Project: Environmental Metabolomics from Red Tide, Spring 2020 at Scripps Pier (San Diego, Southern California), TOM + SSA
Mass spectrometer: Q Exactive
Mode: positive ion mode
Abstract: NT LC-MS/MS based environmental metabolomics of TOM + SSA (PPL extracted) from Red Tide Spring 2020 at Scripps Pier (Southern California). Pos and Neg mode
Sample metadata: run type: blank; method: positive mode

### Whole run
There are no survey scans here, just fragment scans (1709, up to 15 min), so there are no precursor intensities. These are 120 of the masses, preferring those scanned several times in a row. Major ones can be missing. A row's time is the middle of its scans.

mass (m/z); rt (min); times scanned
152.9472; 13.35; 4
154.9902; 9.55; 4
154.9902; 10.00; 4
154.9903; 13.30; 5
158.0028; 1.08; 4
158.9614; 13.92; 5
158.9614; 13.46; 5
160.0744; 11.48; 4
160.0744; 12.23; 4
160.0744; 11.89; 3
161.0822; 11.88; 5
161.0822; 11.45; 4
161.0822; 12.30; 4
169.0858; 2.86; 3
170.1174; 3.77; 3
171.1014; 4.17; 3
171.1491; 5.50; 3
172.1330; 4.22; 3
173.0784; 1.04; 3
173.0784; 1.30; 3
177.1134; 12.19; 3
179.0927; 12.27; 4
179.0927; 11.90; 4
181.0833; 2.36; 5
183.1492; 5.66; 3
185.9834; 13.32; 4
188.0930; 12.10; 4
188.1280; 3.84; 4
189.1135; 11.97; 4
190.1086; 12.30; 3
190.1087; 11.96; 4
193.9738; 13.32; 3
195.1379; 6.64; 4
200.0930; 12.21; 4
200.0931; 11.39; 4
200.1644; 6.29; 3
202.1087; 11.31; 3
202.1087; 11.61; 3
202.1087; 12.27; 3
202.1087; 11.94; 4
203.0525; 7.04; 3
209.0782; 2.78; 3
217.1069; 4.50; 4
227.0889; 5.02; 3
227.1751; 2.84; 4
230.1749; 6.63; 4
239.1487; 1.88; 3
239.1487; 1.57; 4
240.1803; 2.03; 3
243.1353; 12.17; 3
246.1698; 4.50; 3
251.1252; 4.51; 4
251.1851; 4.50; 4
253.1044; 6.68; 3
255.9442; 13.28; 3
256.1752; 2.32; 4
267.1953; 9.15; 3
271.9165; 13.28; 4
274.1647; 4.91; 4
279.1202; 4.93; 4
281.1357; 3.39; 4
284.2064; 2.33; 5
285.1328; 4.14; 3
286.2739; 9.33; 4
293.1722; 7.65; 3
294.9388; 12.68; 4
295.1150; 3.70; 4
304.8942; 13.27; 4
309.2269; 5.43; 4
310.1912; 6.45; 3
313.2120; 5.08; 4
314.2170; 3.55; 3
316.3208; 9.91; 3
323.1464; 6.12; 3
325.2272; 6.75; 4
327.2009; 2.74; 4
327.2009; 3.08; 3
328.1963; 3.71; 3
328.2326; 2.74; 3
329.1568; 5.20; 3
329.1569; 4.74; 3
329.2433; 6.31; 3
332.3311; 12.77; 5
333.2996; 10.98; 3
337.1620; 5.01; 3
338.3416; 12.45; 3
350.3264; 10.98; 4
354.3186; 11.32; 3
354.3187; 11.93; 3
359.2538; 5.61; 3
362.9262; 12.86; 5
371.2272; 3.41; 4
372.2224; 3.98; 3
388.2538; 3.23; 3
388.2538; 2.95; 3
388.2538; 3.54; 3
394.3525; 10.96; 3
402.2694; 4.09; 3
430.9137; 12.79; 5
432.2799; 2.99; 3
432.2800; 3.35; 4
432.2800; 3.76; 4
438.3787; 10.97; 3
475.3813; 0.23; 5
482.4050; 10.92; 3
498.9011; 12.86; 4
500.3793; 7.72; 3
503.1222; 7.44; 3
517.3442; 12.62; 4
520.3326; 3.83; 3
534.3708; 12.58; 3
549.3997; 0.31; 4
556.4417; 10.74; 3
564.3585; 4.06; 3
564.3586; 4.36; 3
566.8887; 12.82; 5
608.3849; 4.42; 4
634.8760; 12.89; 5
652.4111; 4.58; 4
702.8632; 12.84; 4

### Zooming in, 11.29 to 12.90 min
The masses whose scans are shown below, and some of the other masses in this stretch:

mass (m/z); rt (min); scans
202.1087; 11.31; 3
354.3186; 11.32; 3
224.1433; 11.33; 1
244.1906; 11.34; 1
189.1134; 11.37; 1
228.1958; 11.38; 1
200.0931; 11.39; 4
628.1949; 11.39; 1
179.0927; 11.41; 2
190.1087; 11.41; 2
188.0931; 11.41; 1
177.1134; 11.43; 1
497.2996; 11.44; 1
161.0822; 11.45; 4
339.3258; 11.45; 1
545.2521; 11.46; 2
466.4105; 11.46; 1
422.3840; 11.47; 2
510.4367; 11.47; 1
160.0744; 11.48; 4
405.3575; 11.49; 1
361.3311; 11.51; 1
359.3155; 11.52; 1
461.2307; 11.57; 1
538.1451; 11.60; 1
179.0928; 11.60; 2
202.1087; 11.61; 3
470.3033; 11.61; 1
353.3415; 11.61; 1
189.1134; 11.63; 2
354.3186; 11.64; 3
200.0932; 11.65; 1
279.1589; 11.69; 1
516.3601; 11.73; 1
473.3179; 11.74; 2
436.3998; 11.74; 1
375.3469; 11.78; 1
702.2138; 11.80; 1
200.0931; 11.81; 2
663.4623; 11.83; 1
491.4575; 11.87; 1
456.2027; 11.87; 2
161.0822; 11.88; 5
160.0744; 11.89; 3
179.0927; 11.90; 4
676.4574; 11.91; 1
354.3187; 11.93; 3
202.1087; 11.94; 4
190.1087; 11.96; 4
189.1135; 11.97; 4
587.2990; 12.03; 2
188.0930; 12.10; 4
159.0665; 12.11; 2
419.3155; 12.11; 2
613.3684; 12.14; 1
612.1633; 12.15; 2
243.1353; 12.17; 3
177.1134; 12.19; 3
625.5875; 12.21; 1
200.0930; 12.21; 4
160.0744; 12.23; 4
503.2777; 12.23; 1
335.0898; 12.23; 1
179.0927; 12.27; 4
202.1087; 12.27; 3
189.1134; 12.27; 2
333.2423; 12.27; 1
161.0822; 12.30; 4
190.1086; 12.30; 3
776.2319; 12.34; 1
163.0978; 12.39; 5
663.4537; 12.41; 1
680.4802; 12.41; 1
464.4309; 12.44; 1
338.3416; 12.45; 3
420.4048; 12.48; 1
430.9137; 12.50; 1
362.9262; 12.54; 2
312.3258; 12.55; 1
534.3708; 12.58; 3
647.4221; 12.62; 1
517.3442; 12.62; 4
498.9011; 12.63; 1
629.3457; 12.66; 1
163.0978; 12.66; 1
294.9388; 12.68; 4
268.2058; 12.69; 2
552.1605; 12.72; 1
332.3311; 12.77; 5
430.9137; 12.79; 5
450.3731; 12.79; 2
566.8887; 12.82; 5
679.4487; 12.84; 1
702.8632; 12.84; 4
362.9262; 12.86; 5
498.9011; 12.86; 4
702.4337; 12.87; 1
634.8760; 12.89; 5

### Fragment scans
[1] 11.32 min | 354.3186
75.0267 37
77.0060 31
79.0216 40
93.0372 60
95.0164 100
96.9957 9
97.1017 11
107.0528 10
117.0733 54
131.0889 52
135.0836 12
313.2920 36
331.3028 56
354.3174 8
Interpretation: Fragments with one fitting formula: 97.1017 C7H13+.

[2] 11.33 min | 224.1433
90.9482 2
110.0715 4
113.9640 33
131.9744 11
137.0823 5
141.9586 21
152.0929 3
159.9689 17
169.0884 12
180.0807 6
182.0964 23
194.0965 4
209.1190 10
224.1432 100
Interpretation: Ion formula probably C16H18N+. The call may need more than this one scan.

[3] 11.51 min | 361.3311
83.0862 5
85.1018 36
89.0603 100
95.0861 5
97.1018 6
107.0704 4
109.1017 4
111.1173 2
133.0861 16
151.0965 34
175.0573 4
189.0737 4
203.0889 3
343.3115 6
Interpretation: Likely 2-[2-(2-pentadecoxyethoxy)ethoxy]ethanol, CCCCCCCCCCCCCCCOCCOCCOCCO or a close isomer (C21H44O4, [M+H]+). (p = 0.73). Class: Organooxygen compounds.
Peaks: 83.0862 C6H11+; 85.1018 C6H13+; 95.0861 C7H11+; 97.1018 C7H13+; 107.0704 C4H11O3+; 151.0965 C6H15O4+

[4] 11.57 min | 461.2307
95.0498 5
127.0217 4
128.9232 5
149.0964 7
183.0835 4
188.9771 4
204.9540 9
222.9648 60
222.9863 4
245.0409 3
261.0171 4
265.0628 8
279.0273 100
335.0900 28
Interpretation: Fragments with one fitting formula: 149.0964 C10H13O+, 95.0498 C6H7O+.

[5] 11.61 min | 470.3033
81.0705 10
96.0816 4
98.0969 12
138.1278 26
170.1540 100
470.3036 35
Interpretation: Fragments with one fitting formula: 170.1540 C10H20NO+, 138.1278 C9H16N+, 98.0969 C6H12N+, 81.0705 C6H9+.

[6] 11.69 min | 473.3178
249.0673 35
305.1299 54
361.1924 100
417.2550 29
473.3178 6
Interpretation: C29H46O3P+; most likely C29H45O3P as [M+H]+. No structure assigned.

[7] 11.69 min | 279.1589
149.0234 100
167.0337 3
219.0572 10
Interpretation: Likely Dibutyl phthalate, CCCCOC(=O)c1ccccc1C(=O)OCCCC or a close isomer (C16H22O4, [M+H]+). (p = 0.81). Class: Benzene and substituted derivatives.
Peaks: 149.0234 C8H5O3+ (C8H18O lost)

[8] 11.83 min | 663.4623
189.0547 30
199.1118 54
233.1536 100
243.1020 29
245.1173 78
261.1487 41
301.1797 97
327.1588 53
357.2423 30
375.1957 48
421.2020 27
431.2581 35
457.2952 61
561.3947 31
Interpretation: Ion formula probably C42H63O6+. (p = 0.65).
Peaks: 189.0547 C11H9O3+; 199.1118 C14H15O+; 233.1536 C15H21O2+; 243.1020 C15H15O3+; 245.1173 C15H17O3+; 261.1487 C16H21O3+; 375.1957 C25H27O3+; 421.2020 C26H29O5+; 457.2952 C28H41O5+; 561.3947 C37H53O4+ (C5H10O2 lost)

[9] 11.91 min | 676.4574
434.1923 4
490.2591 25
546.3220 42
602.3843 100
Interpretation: Candidate ion formulas, none certain: C42H62NO6+ 0.45.

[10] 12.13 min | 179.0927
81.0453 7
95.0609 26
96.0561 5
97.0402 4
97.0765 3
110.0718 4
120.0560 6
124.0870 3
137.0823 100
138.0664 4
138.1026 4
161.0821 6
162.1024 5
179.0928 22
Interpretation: Composition C8H11N4O+; not identified further. (p = 0.96).
Peaks: 81.0453 C4H5N2+ (C4H6N2O lost); 95.0609 C5H7N2+ (C3H4N2O lost); 96.0561 C4H6N3+ (C4H5NO lost); 110.0718 C5H8N3+ (C3H3NO lost); 120.0560 C6H6N3+ (C2H5NO lost); 137.0823 C6H9N4+ (C2H2O lost); 161.0821 C8H9N4+ (H2O lost); 179.0928 C8H11N4O+ precursor

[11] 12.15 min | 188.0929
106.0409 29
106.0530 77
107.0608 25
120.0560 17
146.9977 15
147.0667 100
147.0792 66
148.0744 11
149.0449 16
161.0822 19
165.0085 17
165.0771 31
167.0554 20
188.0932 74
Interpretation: Composition C9H10N5+; not identified further. (p = 0.98).
Peaks: 106.0409 C5H4N3+ (C4H6N2 lost); 106.0530 C6H6N2+•; 107.0608 C6H7N2+ (C3H3N3 lost); 120.0560 C6H6N3+ (C3H4N2 lost); 147.0667 C7H7N4+ (C2H3N lost); 147.0792 C8H9N3+•; 148.0744 C7H8N4+•; 161.0822 C8H9N4+ (HCN lost); 188.0932 C9H10N5+ precursor

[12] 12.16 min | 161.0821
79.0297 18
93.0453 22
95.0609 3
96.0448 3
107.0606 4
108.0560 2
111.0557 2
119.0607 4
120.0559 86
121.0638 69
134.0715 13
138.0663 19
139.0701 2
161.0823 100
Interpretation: Composition C8H9N4+; not identified further. (p = 1.00).
Peaks: 79.0297 C4H3N2+ (C4H6N2 lost); 93.0453 C5H5N2+ (C3H4N2 lost); 107.0606 C6H7N2+ (C2H2N2 lost); 119.0607 C7H7N2+ (CH2N2 lost); 120.0559 C6H6N3+ (C2H3N lost); 121.0638 C6H7N3+•; 134.0715 C7H8N3+ (HCN lost); 161.0823 C8H9N4+ precursor

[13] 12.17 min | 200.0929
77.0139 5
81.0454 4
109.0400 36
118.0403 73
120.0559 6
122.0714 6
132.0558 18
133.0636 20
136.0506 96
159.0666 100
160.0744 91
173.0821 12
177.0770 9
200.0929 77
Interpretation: Composition C10H10N5+; not identified further. (p = 0.93).
Peaks: 77.0139 C4HN2+ (C6H9N3 lost); 81.0454 C4H5N2+ (C6H5N3 lost); 118.0403 C6H4N3+ (C4H6N2 lost); 120.0559 C6H6N3+ (C4H4N2 lost); 122.0714 C6H8N3+ (C4H2N2 lost); 132.0558 C7H6N3+ (C3H4N2 lost); 133.0636 C7H7N3+•; 159.0666 C8H7N4+ (C2H3N lost); 160.0744 C8H8N4+•; 173.0821 C9H9N4+ (HCN lost); 200.0929 C10H10N5+ precursor

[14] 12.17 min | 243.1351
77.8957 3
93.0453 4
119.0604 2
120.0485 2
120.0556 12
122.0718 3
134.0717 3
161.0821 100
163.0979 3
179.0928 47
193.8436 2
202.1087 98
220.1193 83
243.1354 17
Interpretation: Composition C12H15N6+; not identified further. Another ion of the same compound would help confirm this. (p = 0.97).
Peaks: 120.0556 C6H6N3+ (C6H9N3 lost); 161.0821 C8H9N4+ (C4H6N2 lost); 202.1087 C10H12N5+ (C2H3N lost); 243.1354 C12H15N6+ precursor

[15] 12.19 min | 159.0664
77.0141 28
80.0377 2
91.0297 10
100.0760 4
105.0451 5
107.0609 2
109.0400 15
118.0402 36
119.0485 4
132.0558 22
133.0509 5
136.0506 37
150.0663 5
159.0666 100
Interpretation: Composition C8H7N4+; not identified further. (p = 0.94).
Peaks: 77.0141 C4HN2+ (C4H6N2 lost); 91.0297 C5H3N2+ (C3H4N2 lost); 105.0451 C6H5N2+ (C2H2N2 lost); 118.0402 C6H4N3+ (C2H3N lost); 132.0558 C7H6N3+ (HCN lost); 133.0509 C6H5N4+ (C2H2 lost); 159.0666 C8H7N4+ precursor

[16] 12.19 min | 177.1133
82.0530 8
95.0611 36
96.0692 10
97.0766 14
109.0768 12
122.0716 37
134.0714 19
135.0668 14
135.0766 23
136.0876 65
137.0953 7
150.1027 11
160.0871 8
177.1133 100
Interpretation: Composition C9H13N4+; not identified further. (p = 1.00).
Peaks: 95.0611 C5H7N2+ (C4H6N2 lost); 97.0766 C5H9N2+ (C4H4N2 lost); 109.0768 C6H9N2+ (C3H4N2 lost); 122.0716 C6H8N3+ (C3H5N lost); 134.0714 C7H8N3+ (C2H5N lost); 135.0668 C6H7N4+ (C3H6 lost); 136.0876 C7H10N3+ (C2H3N lost); 137.0953 C7H11N3+•; 150.1027 C8H12N3+ (HCN lost); 160.0871 C9H10N3+ (NH3 lost); 177.1133 C9H13N4+ precursor

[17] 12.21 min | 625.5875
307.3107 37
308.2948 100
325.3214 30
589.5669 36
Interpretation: Composition C38H77N2O4+; not identified further.

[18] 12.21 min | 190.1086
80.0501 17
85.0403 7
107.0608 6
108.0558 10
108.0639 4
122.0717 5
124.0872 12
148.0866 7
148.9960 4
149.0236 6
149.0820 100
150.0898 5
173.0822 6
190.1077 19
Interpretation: Composition C9H12N5+; not identified further. (p = 0.99).
Peaks: 80.0501 C5H6N+ (C4H6N4 lost); 107.0608 C6H7N2+ (C3H5N3 lost); 108.0558 C5H6N3+ (C4H6N2 lost); 122.0717 C6H8N3+ (C3H4N2 lost); 124.0872 C6H10N3+ (C3H2N2 lost); 148.0866 C8H10N3+ (CH2N2 lost); 149.0820 C7H9N4+ (C2H3N lost); 173.0822 C9H9N4+ (NH3 lost); 190.1077 C9H12N5+ precursor

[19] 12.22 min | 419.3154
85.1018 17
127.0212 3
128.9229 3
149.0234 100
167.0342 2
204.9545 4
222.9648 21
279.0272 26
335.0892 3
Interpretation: C26H43O4+; most likely C26H42O4 as [M+H]+. No structure assigned. (p = 0.90). Class: Benzene and substituted derivatives.
Peaks: 85.1018 C6H13+; 149.0234 C8H5O3+
Candidates for C26H42O4 [M+H]+, with the chance of each: Diisononyl phthalate, CC(C)CCCCCCOC(=O)c1ccccc1C(=O)OCCCCCCC(C)C, p=22%; Octyl decyl phthalate, CCCCCCCCCCOC(=O)c1ccccc1C(=O)OCCCCCCCC, p=11%; Dinonyl phthalate, CCCCCCCCCOC(=O)c1ccccc1C(=O)OCCCCCCCCC, p=7%; 2-octadecoxycarbonylbenzoic acid, CCCCCCCCCCCCCCCCCCOC(=O)c1ccccc1C(=O)O, p=6%; CCCCCCCCCCCCOC(=O)c1ccccc1C(=O)OC(C)C(C)(C)C, p=4%; other, p=50%

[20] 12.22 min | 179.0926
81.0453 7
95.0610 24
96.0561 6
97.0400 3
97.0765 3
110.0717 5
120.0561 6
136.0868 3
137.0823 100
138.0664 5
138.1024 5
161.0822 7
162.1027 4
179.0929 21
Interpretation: Composition C8H11N4O+; not identified further. (p = 0.96).
Peaks: 81.0453 C4H5N2+ (C4H6N2O lost); 95.0610 C5H7N2+ (C3H4N2O lost); 96.0561 C4H6N3+ (C4H5NO lost); 110.0717 C5H8N3+ (C3H3NO lost); 120.0561 C6H6N3+ (C2H5NO lost); 137.0823 C6H9N4+ (C2H2O lost); 138.0664 C6H8N3O+ (C2H3N lost); 161.0822 C8H9N4+ (H2O lost); 179.0929 C8H11N4O+ precursor

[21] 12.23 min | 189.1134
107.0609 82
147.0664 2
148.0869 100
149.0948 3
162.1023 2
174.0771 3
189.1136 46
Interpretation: Composition C10H13N4+; not identified further. (p = 0.99).
Peaks: 107.0609 C6H7N2+ (C4H6N2 lost); 148.0869 C8H10N3+ (C2H3N lost); 189.1136 C10H13N4+ precursor

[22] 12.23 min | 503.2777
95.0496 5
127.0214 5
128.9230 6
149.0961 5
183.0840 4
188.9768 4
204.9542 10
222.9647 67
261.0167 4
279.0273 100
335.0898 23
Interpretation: Candidate ion formulas, none certain: C25H44O8P+ 0.15.

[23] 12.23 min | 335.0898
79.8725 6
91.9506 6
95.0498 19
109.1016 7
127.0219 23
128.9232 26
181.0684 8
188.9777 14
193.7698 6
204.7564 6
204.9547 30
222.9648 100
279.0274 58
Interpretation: Mass differences fit C4H8 to 279.0274. Fragments with one fitting formula: 109.1016 C8H13+, 95.0498 C6H7O+.

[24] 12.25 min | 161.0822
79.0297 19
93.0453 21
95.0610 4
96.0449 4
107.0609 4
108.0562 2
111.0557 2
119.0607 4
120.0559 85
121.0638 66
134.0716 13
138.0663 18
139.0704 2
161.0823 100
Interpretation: Composition C8H9N4+; not identified further. (p = 1.00).
Peaks: 79.0297 C4H3N2+ (C4H6N2 lost); 93.0453 C5H5N2+ (C3H4N2 lost); 95.0610 C5H7N2+ (C3H2N2 lost); 107.0609 C6H7N2+ (C2H2N2 lost); 119.0607 C7H7N2+ (CH2N2 lost); 120.0559 C6H6N3+ (C2H3N lost); 121.0638 C6H7N3+•; 134.0716 C7H8N3+ (HCN lost); 161.0823 C8H9N4+ precursor

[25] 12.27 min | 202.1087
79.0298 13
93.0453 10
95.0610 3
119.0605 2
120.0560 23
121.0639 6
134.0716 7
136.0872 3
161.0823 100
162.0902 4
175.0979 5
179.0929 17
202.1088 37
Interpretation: Composition C10H12N5+; not identified further. (p = 0.99).
Peaks: 79.0298 C4H3N2+ (C6H9N3 lost); 93.0453 C5H5N2+ (C5H7N3 lost); 120.0560 C6H6N3+ (C4H6N2 lost); 134.0716 C7H8N3+ (C3H4N2 lost); 161.0823 C8H9N4+ (C2H3N lost); 175.0979 C9H11N4+ (HCN lost); 202.1088 C10H12N5+ precursor

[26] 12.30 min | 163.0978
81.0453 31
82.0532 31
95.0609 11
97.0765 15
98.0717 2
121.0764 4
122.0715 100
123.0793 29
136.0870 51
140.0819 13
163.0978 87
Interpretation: Composition C8H11N4+; not identified further. (p = 1.00).
Peaks: 81.0453 C4H5N2+ (C4H6N2 lost); 95.0609 C5H7N2+ (C3H4N2 lost); 97.0765 C5H9N2+ (C3H2N2 lost); 121.0764 C7H9N2+ (CH2N2 lost); 122.0715 C6H8N3+ (C2H3N lost); 123.0793 C6H9N3+•; 136.0870 C7H10N3+ (HCN lost); 163.0978 C8H11N4+ precursor

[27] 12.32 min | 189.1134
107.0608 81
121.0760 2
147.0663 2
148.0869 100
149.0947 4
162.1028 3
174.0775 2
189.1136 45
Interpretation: Composition C10H13N4+; not identified further. (p = 0.99).
Peaks: 107.0608 C6H7N2+ (C4H6N2 lost); 148.0869 C8H10N3+ (C2H3N lost); 189.1136 C10H13N4+ precursor

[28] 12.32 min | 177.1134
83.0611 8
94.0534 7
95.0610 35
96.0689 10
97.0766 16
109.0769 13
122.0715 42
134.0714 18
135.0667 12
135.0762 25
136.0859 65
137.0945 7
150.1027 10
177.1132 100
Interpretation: Composition C9H13N4+; not identified further. (p = 1.00).
Peaks: 83.0611 C4H7N2+ (C5H6N2 lost); 94.0534 C5H6N2+•; 95.0610 C5H7N2+ (C4H6N2 lost); 97.0766 C5H9N2+ (C4H4N2 lost); 109.0769 C6H9N2+ (C3H4N2 lost); 122.0715 C6H8N3+ (C3H5N lost); 134.0714 C7H8N3+ (C2H5N lost); 135.0667 C6H7N4+ (C3H6 lost); 137.0945 C7H11N3+•; 150.1027 C8H12N3+ (HCN lost); 177.1132 C9H13N4+ precursor

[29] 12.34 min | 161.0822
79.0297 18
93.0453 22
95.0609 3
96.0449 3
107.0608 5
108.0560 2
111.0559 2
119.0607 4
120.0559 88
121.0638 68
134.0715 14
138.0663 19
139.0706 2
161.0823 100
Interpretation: Composition C8H9N4+; not identified further. (p = 1.00).
Peaks: 79.0297 C4H3N2+ (C4H6N2 lost); 93.0453 C5H5N2+ (C3H4N2 lost); 107.0608 C6H7N2+ (C2H2N2 lost); 119.0607 C7H7N2+ (CH2N2 lost); 120.0559 C6H6N3+ (C2H3N lost); 121.0638 C6H7N3+•; 134.0715 C7H8N3+ (HCN lost); 161.0823 C8H9N4+ precursor

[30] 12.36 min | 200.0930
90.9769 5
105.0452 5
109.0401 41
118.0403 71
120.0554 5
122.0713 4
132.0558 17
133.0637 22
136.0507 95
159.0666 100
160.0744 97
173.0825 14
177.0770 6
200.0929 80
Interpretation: Composition C10H10N5+; not identified further. (p = 0.93).
Peaks: 105.0452 C6H5N2+ (C4H5N3 lost); 118.0403 C6H4N3+ (C4H6N2 lost); 120.0554 C6H6N3+ (C4H4N2 lost); 122.0713 C6H8N3+ (C4H2N2 lost); 132.0558 C7H6N3+ (C3H4N2 lost); 133.0637 C7H7N3+•; 159.0666 C8H7N4+ (C2H3N lost); 160.0744 C8H8N4+•; 173.0825 C9H9N4+ (HCN lost); 200.0929 C10H10N5+ precursor

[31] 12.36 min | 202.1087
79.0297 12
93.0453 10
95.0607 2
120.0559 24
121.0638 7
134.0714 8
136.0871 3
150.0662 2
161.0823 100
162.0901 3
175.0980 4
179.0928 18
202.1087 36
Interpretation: Composition C10H12N5+; not identified further. (p = 0.99).
Peaks: 79.0297 C4H3N2+ (C6H9N3 lost); 93.0453 C5H5N2+ (C5H7N3 lost); 120.0559 C6H6N3+ (C4H6N2 lost); 134.0714 C7H8N3+ (C3H4N2 lost); 161.0823 C8H9N4+ (C2H3N lost); 175.0980 C9H11N4+ (HCN lost); 202.1087 C10H12N5+ precursor

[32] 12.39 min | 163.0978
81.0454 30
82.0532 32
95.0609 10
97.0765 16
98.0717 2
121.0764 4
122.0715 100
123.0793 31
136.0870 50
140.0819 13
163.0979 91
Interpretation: Composition C8H11N4+; not identified further. (p = 1.00).
Peaks: 81.0454 C4H5N2+ (C4H6N2 lost); 95.0609 C5H7N2+ (C3H4N2 lost); 97.0765 C5H9N2+ (C3H2N2 lost); 122.0715 C6H8N3+ (C2H3N lost); 123.0793 C6H9N3+•; 136.0870 C7H10N3+ (HCN lost); 163.0979 C8H11N4+ precursor

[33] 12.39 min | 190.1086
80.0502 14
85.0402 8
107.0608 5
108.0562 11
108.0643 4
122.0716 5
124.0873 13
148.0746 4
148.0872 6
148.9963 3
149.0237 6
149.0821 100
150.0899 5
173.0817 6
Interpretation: Composition C9H12N5+; not identified further. (p = 0.99).
Peaks: 80.0502 C5H6N+ (C4H6N4 lost); 107.0608 C6H7N2+ (C3H5N3 lost); 108.0562 C5H6N3+ (C4H6N2 lost); 122.0716 C6H8N3+ (C3H4N2 lost); 124.0873 C6H10N3+ (C3H2N2 lost); 148.0872 C8H10N3+ (CH2N2 lost); 149.0821 C7H9N4+ (C2H3N lost)

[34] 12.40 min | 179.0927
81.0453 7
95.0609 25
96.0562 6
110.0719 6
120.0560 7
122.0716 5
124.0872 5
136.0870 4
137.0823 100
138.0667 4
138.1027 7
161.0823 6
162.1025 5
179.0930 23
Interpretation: Composition C8H11N4O+; not identified further. (p = 0.96).
Peaks: 81.0453 C4H5N2+ (C4H6N2O lost); 95.0609 C5H7N2+ (C3H4N2O lost); 96.0562 C4H6N3+ (C4H5NO lost); 110.0719 C5H8N3+ (C3H3NO lost); 120.0560 C6H6N3+ (C2H5NO lost); 122.0716 C6H8N3+ (C2H3NO lost); 124.0872 C6H10N3+ (C2HNO lost); 136.0870 C7H10N3+ (HNCO lost); 137.0823 C6H9N4+ (C2H2O lost); 138.0667 C6H8N3O+ (C2H3N lost); 161.0823 C8H9N4+ (H2O lost); 179.0930 C8H11N4O+ precursor

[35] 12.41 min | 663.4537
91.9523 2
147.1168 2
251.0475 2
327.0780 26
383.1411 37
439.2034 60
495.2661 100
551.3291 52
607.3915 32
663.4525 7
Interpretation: [M+H]+ of Tris(2,4-di-tert-butylphenyl)phosphate (C42H63O4P); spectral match. CC(C)(C)c1ccc(OP(=O)(Oc2ccc(C(C)(C)C)cc2C(C)(C)C)Oc2ccc(C(C)(C)C)cc2C(C)(C)C)c(C(C)(C)C)c1. Class: Organic acids and derivatives > Organic phosphoric acids and derivatives.
Peaks: 383.1411 C22H24O4P+; 439.2034 C26H32O4P+; 495.2661 C30H40O4P+ (C12H24 lost); 551.3291 C34H48O4P+ (C8H16 lost); 607.3915 C38H56O4P+ (C4H8 lost); 663.4525 C42H64O4P+ precursor

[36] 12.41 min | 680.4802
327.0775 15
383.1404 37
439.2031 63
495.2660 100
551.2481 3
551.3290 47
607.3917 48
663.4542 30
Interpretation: Appears at about the same time as scan 35, and the two masses fit one molecule, C42H63O4P, as [M+H]+ there and [M+NH4]+ here. [M+NH4]+ of C42H63O4P, probably Tris(2,4-di-tert-butylphenyl)phosphate, CC(C)(C)c1ccc(OP(=O)(Oc2ccc(C(C)(C)C)cc2C(C)(C)C)Oc2ccc(C(C)(C)C)cc2C(C)(C)C)c(C(C)(C)C)c1. (p = 0.84). Class: Organic phosphoric acids and derivatives.
Peaks: 495.2660 C30H40O4P+ (C12H27N lost); 551.3290 C34H48O4P+ (C8H19N lost); 607.3917 C38H56O4P+ (C4H11N lost); 663.4542 C42H64O4P+ (NH3 lost)
Candidates for C42H63O4P [M+NH4]+, with the chance of each: Tris(2,4-di-tert-butylphenyl)phosphate, CC(C)(C)c1ccc(OP(=O)(Oc2ccc(C(C)(C)C)cc2C(C)(C)C)Oc2ccc(C(C)(C)C)cc2C(C)(C)C)c(C(C)(C)C)c1, p=84%; other, p=16%

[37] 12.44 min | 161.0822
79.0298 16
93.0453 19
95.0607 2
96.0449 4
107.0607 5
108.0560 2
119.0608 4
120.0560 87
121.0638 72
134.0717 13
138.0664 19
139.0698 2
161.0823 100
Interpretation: Composition C8H9N4+; not identified further. (p = 1.00).
Peaks: 79.0298 C4H3N2+ (C4H6N2 lost); 93.0453 C5H5N2+ (C3H4N2 lost); 107.0607 C6H7N2+ (C2H2N2 lost); 119.0608 C7H7N2+ (CH2N2 lost); 120.0560 C6H6N3+ (C2H3N lost); 121.0638 C6H7N3+•; 134.0717 C7H8N3+ (HCN lost); 161.0823 C8H9N4+ precursor

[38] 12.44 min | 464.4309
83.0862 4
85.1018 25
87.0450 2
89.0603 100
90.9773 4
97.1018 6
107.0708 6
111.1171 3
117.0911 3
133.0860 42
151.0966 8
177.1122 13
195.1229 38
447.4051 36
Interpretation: Tentatively 2-[2-[2-(2-octadecoxyethoxy)ethoxy]ethoxy]ethanol, CCCCCCCCCCCCCCCCCCOCCOCCOCCOCCO or a related isomer (C26H54O5, [M+NH4]+). (p = 0.69). Class: Organooxygen compounds.
Peaks: 83.0862 C6H11+; 85.1018 C6H13+; 97.1018 C7H13+; 107.0708 C4H11O3+; 151.0966 C6H15O4+; 195.1229 C8H19O5+; 447.4051 C26H55O5+ (NH3 lost)

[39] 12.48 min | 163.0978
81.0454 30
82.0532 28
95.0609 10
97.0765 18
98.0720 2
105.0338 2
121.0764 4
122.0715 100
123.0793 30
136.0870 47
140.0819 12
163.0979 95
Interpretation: Composition C8H11N4+; not identified further. (p = 1.00).
Peaks: 81.0454 C4H5N2+ (C4H6N2 lost); 95.0609 C5H7N2+ (C3H4N2 lost); 97.0765 C5H9N2+ (C3H2N2 lost); 121.0764 C7H9N2+ (CH2N2 lost); 122.0715 C6H8N3+ (C2H3N lost); 123.0793 C6H9N3+•; 136.0870 C7H10N3+ (HCN lost); 163.0979 C8H11N4+ precursor

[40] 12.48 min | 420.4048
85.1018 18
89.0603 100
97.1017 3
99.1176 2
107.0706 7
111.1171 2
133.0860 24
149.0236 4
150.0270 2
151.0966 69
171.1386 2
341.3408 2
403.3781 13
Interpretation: Tentatively 2-[2-(2-octadecoxyethoxy)ethoxy]ethanol, CCCCCCCCCCCCCCCCCCOCCOCCOCCO or a related isomer (C24H50O4, [M+NH4]+). (p = 0.65). Class: Organooxygen compounds.
Peaks: 85.1018 C6H13+; 107.0706 C4H11O3+; 151.0966 C6H15O4+

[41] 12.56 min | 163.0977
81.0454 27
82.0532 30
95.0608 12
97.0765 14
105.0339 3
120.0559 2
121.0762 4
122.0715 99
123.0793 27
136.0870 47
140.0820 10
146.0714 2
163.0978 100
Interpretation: Composition C8H11N4+; not identified further. (p = 1.00).
Peaks: 81.0454 C4H5N2+ (C4H6N2 lost); 95.0608 C5H7N2+ (C3H4N2 lost); 97.0765 C5H9N2+ (C3H2N2 lost); 122.0715 C6H8N3+ (C2H3N lost); 123.0793 C6H9N3+•; 136.0870 C7H10N3+ (HCN lost); 163.0978 C8H11N4+ precursor

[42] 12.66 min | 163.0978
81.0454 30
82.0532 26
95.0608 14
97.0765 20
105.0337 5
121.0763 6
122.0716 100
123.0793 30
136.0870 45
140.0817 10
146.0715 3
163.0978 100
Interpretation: Composition C8H11N4+; not identified further. (p = 1.00).
Peaks: 81.0454 C4H5N2+ (C4H6N2 lost); 95.0608 C5H7N2+ (C3H4N2 lost); 97.0765 C5H9N2+ (C3H2N2 lost); 121.0763 C7H9N2+ (CH2N2 lost); 122.0716 C6H8N3+ (C2H3N lost); 123.0793 C6H9N3+•; 136.0870 C7H10N3+ (HCN lost); 163.0978 C8H11N4+ precursor

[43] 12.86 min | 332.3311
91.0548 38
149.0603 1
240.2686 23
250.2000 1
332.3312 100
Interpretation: Composition C23H42N+; not identified further. (p = 1.00). Class: Benzene and substituted derivatives.
Peaks: 91.0548 C7H7+; 240.2686 C16H34N+ (C7H8 lost); 332.3312 C23H42N+ precursor

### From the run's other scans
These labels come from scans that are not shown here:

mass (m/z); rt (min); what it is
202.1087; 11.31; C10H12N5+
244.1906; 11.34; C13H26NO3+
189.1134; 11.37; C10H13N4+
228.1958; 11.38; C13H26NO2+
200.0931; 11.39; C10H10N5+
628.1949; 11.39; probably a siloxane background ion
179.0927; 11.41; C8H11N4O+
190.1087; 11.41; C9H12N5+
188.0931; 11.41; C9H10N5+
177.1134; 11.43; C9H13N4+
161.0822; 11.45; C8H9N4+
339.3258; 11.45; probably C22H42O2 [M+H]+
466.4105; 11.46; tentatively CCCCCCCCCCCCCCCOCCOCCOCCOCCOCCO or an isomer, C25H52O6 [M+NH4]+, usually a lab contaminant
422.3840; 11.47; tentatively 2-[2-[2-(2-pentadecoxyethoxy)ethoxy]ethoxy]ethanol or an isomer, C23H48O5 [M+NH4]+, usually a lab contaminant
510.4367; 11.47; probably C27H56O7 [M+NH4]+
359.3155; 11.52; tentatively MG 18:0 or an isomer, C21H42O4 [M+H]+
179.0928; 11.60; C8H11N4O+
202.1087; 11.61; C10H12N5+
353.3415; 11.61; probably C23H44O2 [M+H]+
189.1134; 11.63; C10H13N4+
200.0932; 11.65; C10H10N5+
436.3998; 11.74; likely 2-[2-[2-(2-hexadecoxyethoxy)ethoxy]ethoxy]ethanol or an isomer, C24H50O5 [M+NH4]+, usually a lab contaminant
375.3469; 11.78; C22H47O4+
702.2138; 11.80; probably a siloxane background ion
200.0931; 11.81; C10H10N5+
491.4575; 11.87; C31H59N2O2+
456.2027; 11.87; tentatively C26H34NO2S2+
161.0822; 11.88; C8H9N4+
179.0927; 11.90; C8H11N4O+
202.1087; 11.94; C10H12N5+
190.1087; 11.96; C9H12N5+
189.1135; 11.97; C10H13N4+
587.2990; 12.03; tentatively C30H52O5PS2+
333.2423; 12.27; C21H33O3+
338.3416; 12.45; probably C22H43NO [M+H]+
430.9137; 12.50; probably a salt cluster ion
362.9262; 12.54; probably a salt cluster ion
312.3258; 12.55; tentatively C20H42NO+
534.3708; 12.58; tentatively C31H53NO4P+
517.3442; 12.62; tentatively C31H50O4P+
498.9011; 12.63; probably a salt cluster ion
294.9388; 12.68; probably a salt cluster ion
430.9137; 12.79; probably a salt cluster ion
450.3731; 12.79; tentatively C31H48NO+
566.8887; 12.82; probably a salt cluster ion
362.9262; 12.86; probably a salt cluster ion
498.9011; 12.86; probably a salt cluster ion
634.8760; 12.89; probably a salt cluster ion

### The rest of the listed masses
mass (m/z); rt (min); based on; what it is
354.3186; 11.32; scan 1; unknown
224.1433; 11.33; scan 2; tentatively C16H18N+
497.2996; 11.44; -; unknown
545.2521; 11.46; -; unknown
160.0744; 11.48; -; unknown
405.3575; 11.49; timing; probably [M+H]+ of the molecule that gives 422.3840 (C23H48O5), usually a lab contaminant
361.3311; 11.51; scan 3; likely 2-[2-(2-pentadecoxyethoxy)ethoxy]ethanol or an isomer, C21H44O4 [M+H]+, usually a lab contaminant
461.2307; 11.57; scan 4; unknown
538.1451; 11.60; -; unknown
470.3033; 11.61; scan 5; unknown
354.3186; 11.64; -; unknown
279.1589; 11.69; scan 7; likely Dibutyl phthalate or an isomer, C16H22O4 [M+H]+, usually a lab contaminant
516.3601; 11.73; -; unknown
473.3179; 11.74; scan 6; probably C29H45O3P [M+H]+
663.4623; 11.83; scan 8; tentatively C42H63O6+
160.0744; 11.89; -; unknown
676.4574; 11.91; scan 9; unknown
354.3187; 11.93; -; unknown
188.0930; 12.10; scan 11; C9H10N5+
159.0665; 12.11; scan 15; C8H7N4+
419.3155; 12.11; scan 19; probably C26H42O4 [M+H]+
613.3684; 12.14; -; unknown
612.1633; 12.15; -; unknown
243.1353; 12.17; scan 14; probably C12H15N6+
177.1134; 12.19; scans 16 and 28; C9H13N4+
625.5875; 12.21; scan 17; probably C38H77N2O4+
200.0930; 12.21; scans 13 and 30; C10H10N5+
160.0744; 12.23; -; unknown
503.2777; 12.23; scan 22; unknown
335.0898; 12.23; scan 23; unknown
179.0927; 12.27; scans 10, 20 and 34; C8H11N4O+
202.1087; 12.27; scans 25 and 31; C10H12N5+
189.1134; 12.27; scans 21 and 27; C10H13N4+
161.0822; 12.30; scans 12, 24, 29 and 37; C8H9N4+
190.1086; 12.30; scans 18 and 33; C9H12N5+
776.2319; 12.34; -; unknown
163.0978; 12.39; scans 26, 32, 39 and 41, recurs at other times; C8H11N4+ (perhaps background, or a peak's tail)
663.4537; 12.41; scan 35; putatively Tris(2,4-di-tert-butylphenyl)phosphate, C42H63O4P [M+H]+, usually a lab contaminant
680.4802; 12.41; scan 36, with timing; probably [M+NH4]+ of the molecule that gives 663.4537 (putatively Tris(2,4-di-tert-butylphenyl)phosphate), usually a lab contaminant
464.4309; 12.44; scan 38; tentatively 2-[2-[2-(2-octadecoxyethoxy)ethoxy]ethoxy]ethanol or an isomer, C26H54O5 [M+NH4]+, usually a lab contaminant
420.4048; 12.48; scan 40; tentatively 2-[2-(2-octadecoxyethoxy)ethoxy]ethanol or an isomer, C24H50O4 [M+NH4]+, usually a lab contaminant
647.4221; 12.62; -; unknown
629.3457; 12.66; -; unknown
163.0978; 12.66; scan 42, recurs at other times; C8H11N4+ (perhaps background, or a peak's tail)
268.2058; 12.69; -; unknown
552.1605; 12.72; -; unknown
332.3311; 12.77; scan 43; C23H42N+
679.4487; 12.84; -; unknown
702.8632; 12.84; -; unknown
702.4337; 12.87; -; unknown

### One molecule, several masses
- At 11.47 min, 2 masses probably come from one molecule, tentatively 2-[2-[2-(2-pentadecoxyethoxy)ethoxy]ethoxy]ethanol or an isomer (C23H48O5), usually a lab contaminant: 422.3840 [M+NH4]+ and 405.3575 [M+H]+.
- At 12.41 min, 2 masses probably come from one molecule, putatively Tris(2,4-di-tert-butylphenyl)phosphate (C42H63O4P), usually a lab contaminant: 663.4537 [M+H]+ and 680.4802 [M+NH4]+.